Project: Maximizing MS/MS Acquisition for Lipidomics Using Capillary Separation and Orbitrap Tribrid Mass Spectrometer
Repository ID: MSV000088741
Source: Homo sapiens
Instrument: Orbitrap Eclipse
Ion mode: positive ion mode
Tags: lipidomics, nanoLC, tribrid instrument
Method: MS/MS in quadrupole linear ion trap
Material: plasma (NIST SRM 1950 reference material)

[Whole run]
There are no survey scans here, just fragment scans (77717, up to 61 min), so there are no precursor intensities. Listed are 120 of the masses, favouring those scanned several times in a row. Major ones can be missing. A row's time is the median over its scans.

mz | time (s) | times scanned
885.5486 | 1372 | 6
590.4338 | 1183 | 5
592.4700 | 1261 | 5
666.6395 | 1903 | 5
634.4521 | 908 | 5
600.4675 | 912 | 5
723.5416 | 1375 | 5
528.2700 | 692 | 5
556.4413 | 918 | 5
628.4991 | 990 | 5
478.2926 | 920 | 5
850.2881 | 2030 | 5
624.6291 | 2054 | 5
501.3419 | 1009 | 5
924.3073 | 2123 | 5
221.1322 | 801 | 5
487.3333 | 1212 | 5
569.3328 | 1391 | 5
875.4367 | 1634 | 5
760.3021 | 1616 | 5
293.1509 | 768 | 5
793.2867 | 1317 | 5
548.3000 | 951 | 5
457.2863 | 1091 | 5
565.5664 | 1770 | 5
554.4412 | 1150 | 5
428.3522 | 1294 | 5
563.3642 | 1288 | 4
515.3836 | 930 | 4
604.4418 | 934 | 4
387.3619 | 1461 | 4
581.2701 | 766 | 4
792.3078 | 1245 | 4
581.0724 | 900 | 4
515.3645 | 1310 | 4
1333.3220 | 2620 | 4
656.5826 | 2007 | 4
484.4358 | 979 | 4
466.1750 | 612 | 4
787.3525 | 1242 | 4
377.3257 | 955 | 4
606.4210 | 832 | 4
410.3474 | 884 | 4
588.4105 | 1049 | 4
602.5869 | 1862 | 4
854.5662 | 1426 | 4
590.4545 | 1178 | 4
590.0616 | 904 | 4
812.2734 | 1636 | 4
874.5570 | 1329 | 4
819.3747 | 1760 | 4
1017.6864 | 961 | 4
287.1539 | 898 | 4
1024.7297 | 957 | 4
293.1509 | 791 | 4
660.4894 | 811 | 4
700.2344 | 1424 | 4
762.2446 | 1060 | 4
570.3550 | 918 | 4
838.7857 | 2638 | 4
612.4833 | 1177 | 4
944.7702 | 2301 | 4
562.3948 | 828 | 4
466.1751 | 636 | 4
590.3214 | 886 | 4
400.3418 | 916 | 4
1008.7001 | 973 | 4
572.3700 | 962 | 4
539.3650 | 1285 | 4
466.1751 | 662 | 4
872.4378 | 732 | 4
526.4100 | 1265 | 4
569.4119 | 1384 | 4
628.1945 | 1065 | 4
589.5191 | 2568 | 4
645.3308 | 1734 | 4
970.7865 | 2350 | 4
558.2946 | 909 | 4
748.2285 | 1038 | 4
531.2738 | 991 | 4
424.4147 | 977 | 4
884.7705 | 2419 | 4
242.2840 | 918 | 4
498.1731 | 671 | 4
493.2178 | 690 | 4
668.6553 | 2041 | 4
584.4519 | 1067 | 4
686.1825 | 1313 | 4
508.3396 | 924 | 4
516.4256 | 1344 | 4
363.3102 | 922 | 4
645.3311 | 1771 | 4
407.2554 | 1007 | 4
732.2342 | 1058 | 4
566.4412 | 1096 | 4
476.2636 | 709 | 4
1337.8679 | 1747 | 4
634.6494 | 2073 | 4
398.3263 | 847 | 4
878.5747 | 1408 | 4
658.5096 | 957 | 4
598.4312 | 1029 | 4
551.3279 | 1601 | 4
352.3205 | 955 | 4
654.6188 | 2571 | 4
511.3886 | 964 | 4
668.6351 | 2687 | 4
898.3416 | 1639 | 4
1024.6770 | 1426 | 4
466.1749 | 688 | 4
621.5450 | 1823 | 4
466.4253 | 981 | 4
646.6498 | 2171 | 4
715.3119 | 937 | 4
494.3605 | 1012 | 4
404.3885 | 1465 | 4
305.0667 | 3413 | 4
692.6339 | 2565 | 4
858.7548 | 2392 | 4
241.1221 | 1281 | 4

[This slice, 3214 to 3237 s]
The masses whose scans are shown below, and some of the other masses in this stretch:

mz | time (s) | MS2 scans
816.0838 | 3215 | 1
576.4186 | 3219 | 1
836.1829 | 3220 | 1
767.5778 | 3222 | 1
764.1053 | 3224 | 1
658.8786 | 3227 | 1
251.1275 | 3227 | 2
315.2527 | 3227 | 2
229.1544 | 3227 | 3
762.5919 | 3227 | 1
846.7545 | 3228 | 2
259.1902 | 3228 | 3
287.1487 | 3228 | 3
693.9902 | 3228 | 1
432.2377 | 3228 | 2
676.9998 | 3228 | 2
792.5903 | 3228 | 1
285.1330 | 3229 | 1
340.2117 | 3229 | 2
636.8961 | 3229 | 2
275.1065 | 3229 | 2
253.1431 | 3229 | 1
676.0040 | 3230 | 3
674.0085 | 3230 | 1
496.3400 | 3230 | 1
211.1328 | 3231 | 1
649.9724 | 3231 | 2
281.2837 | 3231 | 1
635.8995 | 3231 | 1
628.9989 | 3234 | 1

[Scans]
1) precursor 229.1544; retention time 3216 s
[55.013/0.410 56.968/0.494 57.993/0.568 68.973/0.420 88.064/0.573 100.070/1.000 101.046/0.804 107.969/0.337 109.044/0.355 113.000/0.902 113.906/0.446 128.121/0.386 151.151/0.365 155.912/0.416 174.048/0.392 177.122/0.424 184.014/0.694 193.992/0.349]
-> Best ion formula, uncertain: C11H21N2O3+. A better scan would help confirm this. Some main peaks are unassigned, so the spectrum may be mixed.

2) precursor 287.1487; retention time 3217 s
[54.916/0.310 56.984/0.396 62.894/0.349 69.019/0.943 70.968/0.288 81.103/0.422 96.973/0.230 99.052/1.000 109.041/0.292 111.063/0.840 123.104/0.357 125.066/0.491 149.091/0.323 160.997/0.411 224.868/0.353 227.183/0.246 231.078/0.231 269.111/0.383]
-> Formula: undetermined. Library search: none.

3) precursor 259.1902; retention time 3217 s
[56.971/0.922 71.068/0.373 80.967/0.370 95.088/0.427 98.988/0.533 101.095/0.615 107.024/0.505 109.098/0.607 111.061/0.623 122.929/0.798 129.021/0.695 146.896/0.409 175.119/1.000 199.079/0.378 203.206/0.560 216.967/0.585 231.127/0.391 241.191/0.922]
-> Formula: undetermined. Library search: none.

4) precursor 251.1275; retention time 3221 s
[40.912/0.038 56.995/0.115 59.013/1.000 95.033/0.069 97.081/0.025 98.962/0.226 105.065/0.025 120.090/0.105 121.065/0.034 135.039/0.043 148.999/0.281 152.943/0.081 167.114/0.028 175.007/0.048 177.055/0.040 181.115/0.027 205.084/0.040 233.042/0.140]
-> Best ion formula, uncertain: C14H19O4+.
Peaks: 59.013 = C2H3O2+ | 95.033 = C2H7O4+ | 177.055 = C10H9O3+ (loss of C4H10O)

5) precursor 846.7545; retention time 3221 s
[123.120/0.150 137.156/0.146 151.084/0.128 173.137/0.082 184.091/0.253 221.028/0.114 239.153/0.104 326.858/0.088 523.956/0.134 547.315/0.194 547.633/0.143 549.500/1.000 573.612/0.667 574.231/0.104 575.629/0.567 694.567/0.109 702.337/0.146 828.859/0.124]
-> Best ion formula, uncertain: C53H100NO6+. Some main peaks are unassigned, so the spectrum may be mixed.

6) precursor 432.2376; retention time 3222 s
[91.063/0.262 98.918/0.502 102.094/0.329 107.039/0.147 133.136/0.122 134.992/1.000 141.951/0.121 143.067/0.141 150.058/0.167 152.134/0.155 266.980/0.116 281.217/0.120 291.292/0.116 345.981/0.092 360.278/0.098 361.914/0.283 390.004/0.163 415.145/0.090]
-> Formula: undetermined. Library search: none.

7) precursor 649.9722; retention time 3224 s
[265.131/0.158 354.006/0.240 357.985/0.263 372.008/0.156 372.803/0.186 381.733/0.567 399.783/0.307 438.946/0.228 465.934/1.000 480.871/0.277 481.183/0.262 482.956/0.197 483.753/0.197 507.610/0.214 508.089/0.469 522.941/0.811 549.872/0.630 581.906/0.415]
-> Likely inorganic or metal-containing ion.

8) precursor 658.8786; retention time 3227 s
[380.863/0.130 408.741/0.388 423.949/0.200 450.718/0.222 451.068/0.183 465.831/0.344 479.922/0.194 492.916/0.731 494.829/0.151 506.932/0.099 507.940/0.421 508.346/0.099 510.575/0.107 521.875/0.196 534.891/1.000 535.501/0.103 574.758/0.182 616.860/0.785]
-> Likely inorganic or metal-containing ion.

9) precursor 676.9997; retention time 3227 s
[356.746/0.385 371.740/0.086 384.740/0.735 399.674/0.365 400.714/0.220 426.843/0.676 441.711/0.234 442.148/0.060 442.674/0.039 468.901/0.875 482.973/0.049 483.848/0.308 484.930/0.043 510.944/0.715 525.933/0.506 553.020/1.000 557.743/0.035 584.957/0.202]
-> Likely inorganic or metal-containing ion.

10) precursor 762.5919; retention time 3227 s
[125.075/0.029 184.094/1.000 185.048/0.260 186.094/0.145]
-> Best ion formula, uncertain: C42H83NO8P+. What was isolated is the M+2 isotope of that ion.

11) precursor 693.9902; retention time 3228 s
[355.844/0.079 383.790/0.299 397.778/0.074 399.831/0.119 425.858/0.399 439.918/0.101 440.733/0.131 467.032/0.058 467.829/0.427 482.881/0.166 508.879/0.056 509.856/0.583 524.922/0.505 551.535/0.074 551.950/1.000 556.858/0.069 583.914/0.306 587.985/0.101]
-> Likely inorganic or metal-containing ion.

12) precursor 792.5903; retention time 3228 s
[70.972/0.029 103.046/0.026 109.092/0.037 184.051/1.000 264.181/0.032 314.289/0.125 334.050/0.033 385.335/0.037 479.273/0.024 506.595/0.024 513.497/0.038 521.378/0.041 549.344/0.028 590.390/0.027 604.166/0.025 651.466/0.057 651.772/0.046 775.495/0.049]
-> Likely the lipid PC 38:4 (C46H84NO8P, [M+H-H2O]+).

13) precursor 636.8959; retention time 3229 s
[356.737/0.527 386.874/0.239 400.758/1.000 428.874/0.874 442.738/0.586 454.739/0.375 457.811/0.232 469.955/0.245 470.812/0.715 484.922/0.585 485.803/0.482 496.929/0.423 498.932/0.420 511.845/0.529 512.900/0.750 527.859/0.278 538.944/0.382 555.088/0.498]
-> Likely inorganic or metal-containing ion.

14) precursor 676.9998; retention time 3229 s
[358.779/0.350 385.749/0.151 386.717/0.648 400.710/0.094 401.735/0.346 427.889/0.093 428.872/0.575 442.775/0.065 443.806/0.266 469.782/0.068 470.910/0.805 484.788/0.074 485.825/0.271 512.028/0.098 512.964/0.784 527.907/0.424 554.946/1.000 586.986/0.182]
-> Likely inorganic or metal-containing ion.

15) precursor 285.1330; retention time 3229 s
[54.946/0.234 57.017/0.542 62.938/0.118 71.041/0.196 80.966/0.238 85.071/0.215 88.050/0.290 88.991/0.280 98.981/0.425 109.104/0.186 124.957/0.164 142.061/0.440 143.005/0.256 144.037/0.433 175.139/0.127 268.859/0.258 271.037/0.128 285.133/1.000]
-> Formula: undetermined. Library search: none.

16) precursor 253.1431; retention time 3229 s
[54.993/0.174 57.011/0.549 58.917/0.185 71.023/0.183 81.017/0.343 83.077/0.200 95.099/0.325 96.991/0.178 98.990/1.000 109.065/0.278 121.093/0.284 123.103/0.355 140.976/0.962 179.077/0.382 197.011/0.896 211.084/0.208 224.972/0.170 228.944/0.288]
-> Formula: undetermined. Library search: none.

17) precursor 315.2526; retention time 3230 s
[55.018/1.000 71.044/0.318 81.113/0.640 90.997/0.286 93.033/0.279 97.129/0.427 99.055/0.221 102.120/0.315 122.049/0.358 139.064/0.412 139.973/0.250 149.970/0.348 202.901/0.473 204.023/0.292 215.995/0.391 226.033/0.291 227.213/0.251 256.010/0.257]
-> Best ion formula, uncertain: C18H35O4+. Some main peaks are unassigned, so the spectrum may be mixed.

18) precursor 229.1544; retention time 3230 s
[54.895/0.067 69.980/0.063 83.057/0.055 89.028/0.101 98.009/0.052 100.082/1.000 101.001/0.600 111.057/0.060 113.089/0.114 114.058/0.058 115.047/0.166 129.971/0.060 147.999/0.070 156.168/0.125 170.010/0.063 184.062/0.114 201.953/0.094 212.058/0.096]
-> Best ion formula, uncertain: C11H21N2O3+. A better scan would help confirm this. Some main peaks are unassigned, so the spectrum may be mixed.

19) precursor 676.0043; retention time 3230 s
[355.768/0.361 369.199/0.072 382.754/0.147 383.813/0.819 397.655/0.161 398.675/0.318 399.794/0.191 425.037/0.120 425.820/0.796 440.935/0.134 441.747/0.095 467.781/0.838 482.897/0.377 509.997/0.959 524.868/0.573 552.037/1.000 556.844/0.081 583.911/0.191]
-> Likely inorganic or metal-containing ion.

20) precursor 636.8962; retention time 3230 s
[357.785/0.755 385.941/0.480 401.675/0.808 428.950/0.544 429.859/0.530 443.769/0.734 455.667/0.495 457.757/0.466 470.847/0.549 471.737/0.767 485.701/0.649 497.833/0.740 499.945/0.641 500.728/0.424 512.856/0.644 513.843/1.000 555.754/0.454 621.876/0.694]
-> Likely inorganic or metal-containing ion.

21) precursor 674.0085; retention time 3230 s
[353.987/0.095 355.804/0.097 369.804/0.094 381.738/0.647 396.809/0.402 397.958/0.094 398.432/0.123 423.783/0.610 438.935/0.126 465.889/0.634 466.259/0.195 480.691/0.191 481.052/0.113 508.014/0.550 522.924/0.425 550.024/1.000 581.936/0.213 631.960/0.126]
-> Likely inorganic or metal-containing ion.

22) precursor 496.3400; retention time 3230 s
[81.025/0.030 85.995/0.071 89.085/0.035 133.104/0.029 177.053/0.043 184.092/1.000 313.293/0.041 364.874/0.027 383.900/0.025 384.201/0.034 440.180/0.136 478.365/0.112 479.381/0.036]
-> Best ion formula, uncertain: C24H51NO7P+. A better scan would help confirm this. Some main peaks are unassigned, so the spectrum may be mixed.

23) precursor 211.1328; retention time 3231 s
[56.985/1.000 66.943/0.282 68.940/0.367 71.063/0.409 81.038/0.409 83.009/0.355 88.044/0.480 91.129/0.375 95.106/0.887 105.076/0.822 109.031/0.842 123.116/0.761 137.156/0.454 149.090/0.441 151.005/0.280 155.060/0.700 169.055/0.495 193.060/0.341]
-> Best ion formula, uncertain: C12H19O3+. Some main peaks are unassigned, so the spectrum may be mixed.

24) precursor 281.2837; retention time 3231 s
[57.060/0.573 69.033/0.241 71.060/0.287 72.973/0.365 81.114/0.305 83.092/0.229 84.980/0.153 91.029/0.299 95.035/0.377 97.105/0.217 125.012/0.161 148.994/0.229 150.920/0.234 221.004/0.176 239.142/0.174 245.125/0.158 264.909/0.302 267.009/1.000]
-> Formula: undetermined. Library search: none.

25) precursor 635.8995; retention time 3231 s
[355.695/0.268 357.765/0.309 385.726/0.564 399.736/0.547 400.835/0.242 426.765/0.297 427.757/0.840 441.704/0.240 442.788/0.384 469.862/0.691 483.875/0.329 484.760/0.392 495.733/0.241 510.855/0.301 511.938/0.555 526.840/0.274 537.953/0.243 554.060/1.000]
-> Likely inorganic or metal-containing ion.

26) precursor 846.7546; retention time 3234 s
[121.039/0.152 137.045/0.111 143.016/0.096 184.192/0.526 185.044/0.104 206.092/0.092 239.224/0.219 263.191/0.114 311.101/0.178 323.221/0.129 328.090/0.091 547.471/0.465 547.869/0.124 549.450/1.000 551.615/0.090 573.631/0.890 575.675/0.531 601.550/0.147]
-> Composition C53H100NO6+; not identified further. Likely class: Glycerolipids.
Peaks: 137.045 = C4H9O5+ | 185.044 = C8H9O5+ | 323.221 = C19H31O4+ | 547.471 = C35H63O4+ | 549.450 = C34H61O5+ | 573.631 = C41H81+

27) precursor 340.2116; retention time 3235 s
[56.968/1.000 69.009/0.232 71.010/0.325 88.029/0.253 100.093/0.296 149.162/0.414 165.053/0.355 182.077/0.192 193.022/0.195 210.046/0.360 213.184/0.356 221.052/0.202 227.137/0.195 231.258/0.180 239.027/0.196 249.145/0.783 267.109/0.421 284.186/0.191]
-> Best ion formula, uncertain: C18H30NO5+.

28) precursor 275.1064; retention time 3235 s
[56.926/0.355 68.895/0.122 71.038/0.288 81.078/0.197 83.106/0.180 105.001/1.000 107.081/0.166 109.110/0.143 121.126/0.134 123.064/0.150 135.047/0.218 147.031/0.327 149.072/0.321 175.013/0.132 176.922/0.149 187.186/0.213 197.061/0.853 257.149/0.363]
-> Formula: undetermined. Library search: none.

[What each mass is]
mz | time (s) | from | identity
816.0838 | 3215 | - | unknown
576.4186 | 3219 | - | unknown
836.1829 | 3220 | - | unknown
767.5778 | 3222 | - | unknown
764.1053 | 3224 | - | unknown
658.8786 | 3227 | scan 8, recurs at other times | probably an inorganic or metal-containing ion (perhaps background, or a peak's tail)
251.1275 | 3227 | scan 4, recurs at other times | tentatively C14H19O4+ (perhaps background, or a peak's tail)
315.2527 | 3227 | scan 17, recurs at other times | tentatively C18H35O4+ (the spectrum may be mixed) (perhaps background, or a peak's tail)
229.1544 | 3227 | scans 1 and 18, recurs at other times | tentatively C11H21N2O3+ (the spectrum may be mixed) (perhaps background, or a peak's tail)
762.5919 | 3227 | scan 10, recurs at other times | perhaps an isotope peak of C42H83NO8P+ (perhaps background, or a peak's tail)
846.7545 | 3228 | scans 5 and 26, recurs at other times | tentatively C53H100NO6+ (the spectrum may be mixed) (perhaps background, or a peak's tail)
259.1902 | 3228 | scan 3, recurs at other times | unknown (perhaps background, or a peak's tail)
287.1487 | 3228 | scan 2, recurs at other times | unknown (perhaps background, or a peak's tail)
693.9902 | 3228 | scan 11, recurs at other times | probably an inorganic or metal-containing ion (perhaps background, or a peak's tail)
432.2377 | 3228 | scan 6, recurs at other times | unknown (perhaps background, or a peak's tail)
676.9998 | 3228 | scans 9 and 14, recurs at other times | probably an inorganic or metal-containing ion (perhaps background, or a peak's tail)
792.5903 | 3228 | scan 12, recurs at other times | likely PC 38:4, C46H84NO8P [M+H-H2O]+ (perhaps background, or a peak's tail)
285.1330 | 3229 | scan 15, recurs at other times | unknown (perhaps background, or a peak's tail)
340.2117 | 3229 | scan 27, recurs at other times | tentatively C18H30NO5+ (perhaps background, or a peak's tail)
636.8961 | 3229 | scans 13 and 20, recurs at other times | probably an inorganic or metal-containing ion (perhaps background, or a peak's tail)
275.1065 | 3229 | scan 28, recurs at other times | unknown (perhaps background, or a peak's tail)
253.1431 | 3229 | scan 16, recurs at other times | unknown (perhaps background, or a peak's tail)
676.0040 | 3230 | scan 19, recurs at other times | probably an inorganic or metal-containing ion (perhaps background, or a peak's tail)
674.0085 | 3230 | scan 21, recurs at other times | probably an inorganic or metal-containing ion (perhaps background, or a peak's tail)
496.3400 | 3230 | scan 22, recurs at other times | tentatively C24H51NO7P+ (the spectrum may be mixed) (perhaps background, or a peak's tail)
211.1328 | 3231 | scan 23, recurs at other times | tentatively C12H19O3+ (the spectrum may be mixed) (perhaps background, or a peak's tail)
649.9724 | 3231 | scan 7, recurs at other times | probably an inorganic or metal-containing ion (perhaps background, or a peak's tail)
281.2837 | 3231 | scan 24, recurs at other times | unknown (perhaps background, or a peak's tail)
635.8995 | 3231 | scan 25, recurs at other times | probably an inorganic or metal-containing ion (perhaps background, or a peak's tail)
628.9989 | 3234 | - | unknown